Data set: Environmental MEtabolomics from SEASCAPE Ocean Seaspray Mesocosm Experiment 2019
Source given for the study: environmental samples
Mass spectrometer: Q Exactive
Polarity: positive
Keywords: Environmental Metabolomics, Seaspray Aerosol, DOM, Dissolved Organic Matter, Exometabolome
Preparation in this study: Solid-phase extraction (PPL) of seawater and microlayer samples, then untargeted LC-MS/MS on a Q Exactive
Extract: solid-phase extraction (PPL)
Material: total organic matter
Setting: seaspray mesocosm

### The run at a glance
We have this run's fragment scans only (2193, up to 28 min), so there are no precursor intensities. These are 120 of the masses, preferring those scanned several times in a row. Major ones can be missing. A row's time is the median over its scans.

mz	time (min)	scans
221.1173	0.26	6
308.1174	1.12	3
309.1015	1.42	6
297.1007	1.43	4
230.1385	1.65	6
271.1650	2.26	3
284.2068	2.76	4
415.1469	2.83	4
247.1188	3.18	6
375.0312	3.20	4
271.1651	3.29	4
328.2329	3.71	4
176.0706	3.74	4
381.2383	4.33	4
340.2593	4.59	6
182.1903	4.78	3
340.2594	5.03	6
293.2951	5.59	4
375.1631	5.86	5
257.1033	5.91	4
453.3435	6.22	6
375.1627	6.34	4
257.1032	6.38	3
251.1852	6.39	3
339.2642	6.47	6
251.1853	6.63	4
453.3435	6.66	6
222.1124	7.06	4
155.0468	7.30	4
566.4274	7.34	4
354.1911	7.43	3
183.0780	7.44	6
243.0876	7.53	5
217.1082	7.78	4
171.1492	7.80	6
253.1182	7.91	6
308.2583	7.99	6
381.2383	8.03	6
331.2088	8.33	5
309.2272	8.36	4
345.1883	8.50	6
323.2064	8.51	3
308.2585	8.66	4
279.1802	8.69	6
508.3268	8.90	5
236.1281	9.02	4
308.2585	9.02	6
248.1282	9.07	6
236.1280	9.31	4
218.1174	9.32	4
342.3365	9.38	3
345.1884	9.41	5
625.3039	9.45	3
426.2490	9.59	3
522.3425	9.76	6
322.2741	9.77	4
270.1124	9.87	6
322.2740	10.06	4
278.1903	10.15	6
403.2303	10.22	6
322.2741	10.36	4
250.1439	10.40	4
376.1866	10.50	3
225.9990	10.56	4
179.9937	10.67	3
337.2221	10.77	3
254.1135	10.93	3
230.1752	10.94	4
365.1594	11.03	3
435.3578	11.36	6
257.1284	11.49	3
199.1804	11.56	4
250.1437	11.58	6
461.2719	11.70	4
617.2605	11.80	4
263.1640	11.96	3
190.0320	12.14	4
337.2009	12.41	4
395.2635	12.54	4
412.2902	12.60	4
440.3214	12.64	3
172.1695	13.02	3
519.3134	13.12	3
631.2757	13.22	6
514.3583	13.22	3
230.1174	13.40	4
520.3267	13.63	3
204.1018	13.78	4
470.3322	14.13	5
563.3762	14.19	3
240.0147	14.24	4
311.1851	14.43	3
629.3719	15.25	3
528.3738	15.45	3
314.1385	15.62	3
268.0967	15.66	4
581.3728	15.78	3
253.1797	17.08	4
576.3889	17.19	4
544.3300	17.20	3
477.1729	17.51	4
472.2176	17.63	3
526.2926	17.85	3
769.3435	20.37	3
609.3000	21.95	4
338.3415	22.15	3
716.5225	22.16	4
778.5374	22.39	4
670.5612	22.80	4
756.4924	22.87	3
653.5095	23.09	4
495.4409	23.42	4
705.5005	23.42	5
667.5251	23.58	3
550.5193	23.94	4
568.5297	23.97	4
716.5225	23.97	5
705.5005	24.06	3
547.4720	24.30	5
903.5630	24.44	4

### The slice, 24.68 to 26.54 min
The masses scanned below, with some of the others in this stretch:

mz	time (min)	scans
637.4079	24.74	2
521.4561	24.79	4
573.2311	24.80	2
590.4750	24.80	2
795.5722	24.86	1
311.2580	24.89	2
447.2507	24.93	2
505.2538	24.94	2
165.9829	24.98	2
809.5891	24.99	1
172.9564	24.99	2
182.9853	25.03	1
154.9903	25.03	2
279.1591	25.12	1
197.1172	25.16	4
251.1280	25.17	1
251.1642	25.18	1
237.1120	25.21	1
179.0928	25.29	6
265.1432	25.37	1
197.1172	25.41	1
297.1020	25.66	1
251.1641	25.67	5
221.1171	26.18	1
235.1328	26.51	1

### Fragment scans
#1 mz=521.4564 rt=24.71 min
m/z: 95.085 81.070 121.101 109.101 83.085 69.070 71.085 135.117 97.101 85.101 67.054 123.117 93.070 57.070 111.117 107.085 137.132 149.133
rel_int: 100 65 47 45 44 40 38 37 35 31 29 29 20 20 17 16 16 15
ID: Composition C33H61O4+; not identified further. Likely class: Glycerolipids.

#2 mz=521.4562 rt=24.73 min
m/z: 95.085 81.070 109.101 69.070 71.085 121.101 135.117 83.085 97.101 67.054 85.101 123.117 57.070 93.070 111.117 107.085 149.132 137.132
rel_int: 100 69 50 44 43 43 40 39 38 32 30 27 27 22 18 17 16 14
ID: Composition C33H61O4+; not identified further. Likely class: Glycerolipids.

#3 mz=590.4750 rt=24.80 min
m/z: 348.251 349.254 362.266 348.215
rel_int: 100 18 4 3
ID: Ion C34H65NNaO5+, likely [M+Na]+ of C34H65NO5; structure open. Likely class: Carboxylic acids and derivatives.

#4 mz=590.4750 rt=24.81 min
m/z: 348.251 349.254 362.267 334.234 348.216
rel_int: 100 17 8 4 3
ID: Ion C34H65NNaO5+, likely [M+Na]+ of C34H65NO5; structure open. Likely class: Carboxylic acids and derivatives.

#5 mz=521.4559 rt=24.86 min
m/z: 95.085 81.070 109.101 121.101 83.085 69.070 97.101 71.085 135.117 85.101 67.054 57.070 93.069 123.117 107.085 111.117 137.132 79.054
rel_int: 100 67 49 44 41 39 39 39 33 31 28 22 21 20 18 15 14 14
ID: Composition C33H61O4+; not identified further. Likely class: Glycerolipids.

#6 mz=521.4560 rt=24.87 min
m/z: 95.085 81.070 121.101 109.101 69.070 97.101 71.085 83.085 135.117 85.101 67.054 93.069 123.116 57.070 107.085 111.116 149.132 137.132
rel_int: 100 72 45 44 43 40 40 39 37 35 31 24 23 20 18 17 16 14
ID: Composition C33H61O4+; not identified further. Likely class: Glycerolipids.

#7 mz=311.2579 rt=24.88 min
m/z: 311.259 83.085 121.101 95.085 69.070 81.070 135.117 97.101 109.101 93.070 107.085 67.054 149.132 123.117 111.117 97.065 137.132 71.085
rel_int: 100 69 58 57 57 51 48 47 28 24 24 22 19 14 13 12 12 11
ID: Composition C19H35O3+; not identified further. Likely class: Glycerolipids.

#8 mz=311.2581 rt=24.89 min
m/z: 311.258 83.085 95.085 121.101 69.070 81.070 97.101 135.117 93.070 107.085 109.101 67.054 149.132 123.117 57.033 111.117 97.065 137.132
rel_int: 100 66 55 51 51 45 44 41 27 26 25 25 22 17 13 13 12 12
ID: Composition C19H35O3+; not identified further. Likely class: Glycerolipids.

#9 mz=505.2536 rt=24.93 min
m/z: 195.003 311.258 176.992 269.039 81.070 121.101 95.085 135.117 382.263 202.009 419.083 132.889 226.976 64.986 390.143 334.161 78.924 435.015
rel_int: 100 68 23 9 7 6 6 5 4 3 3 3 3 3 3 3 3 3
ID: Probably LPG 16:1, C22H43O9P, as [M+Na]+.

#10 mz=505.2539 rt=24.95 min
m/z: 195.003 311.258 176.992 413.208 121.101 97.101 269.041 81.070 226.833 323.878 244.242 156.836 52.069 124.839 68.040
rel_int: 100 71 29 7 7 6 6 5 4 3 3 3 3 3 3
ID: Lipid LPG 16:1 (C22H43O9P, [M+Na]+); chains and positions are not fixed.

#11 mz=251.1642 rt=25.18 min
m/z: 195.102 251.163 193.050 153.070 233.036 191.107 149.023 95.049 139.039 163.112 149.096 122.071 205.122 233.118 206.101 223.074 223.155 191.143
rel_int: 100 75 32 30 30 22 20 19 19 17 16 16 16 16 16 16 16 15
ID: Ion C15H23O3+, likely [M+H]+ of C15H22O3; structure open. Likely class: Benzene and substituted derivatives.

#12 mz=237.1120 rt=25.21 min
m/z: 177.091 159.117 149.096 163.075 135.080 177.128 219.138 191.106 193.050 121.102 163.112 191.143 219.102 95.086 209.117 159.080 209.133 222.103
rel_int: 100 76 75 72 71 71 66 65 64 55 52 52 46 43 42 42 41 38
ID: Composition C13H17O4+; not identified further.
Chance of each structure for C13H16O4 [M+H]+: Ibuprofen carboxy acid, CC(Cc1ccc(C(C)C(=O)O)cc1)C(=O)O: 16%; CC1=CC(=O)C(C(C)(C)CC(=O)O)=C(C)C1=O: 9%; CC12CCC(=O)C(CCC(=O)O)=C1CCC2=O: 7%; CC1(C)CC(=O)C2=C(C1)OC1OC(=O)CC21C: 7%; CC1(C)CC(=O)C2=C(C1)OC1(C)OC(=O)CC21: 4%; other: 57%

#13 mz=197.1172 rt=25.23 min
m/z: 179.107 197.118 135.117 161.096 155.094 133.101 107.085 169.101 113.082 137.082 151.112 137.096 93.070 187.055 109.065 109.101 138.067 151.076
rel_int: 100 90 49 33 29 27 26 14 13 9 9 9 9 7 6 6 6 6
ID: Formula C11H16O3, ion [M+H]+. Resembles Loliolide (CC1(C)CC(O)CC2(C)OC(=O)C=C12) but not peak for peak; possibly an isomer. (Organoheterocyclic compounds > Benzofurans)

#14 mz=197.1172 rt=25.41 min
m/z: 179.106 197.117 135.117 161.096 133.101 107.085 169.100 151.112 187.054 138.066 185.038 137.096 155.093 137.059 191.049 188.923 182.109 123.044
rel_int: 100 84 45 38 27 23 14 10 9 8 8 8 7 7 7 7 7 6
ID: [M+H]+ of C11H16O3. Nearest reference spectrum Loliolide, CC1(C)CC(O)CC2(C)OC(=O)C=C12; the fit is partial, so an isomer is as likely. Class: Organoheterocyclic compounds > Benzofurans.

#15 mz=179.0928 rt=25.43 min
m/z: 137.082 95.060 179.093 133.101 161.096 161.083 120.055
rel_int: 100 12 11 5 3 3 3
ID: Composition C8H11N4O+; not identified further.

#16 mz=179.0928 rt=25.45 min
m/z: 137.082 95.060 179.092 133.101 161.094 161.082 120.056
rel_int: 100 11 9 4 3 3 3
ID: Composition C8H11N4O+; not identified further.

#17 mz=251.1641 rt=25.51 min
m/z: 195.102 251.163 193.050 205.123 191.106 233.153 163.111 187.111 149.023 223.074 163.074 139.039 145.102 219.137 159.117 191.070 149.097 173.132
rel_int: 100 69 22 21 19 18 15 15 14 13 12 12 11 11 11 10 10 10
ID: Ion C15H23O3+, likely [M+H]+ of C15H22O3; structure open.

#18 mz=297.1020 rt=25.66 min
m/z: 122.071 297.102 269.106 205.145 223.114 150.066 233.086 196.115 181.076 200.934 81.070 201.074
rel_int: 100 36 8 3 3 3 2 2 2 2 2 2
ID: Composition C12H17N4O3S+; not identified further. Likely class: Diazines.

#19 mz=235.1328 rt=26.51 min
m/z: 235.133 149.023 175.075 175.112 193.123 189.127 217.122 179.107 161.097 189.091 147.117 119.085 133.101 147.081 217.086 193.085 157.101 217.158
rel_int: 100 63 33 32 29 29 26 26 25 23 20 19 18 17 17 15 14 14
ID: Composition C14H19O3+; not identified further.

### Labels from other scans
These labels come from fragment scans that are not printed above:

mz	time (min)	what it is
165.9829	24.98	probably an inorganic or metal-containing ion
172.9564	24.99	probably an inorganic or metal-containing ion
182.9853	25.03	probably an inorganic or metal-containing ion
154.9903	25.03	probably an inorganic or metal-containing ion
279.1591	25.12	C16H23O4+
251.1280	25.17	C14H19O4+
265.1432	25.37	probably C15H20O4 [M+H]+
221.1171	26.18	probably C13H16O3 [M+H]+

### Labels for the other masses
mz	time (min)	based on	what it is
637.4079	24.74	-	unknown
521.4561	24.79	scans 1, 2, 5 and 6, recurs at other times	C33H61O4+ (perhaps background, or a peak's tail)
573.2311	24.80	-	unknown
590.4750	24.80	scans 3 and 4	probably C34H65NO5 [M+Na]+
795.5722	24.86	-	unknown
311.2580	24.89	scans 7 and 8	C19H35O3+
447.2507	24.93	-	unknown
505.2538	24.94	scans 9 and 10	likely LPG 16:1, C22H43O9P [M+Na]+
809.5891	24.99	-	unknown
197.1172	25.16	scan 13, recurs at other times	tentatively Loliolide or an isomer, C11H16O3 [M+H]+ (perhaps background, or a peak's tail)
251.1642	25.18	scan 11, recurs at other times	probably C15H22O3 [M+H]+ (perhaps background, or a peak's tail)
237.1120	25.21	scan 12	C13H17O4+
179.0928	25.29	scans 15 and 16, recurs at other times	C8H11N4O+ (perhaps background, or a peak's tail)
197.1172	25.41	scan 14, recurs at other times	tentatively Loliolide or an isomer, C11H16O3 [M+H]+ (perhaps background, or a peak's tail)
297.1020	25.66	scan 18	C12H17N4O3S+
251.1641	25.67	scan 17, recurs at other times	probably C15H22O3 [M+H]+ (perhaps background, or a peak's tail)
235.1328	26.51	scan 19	C14H19O3+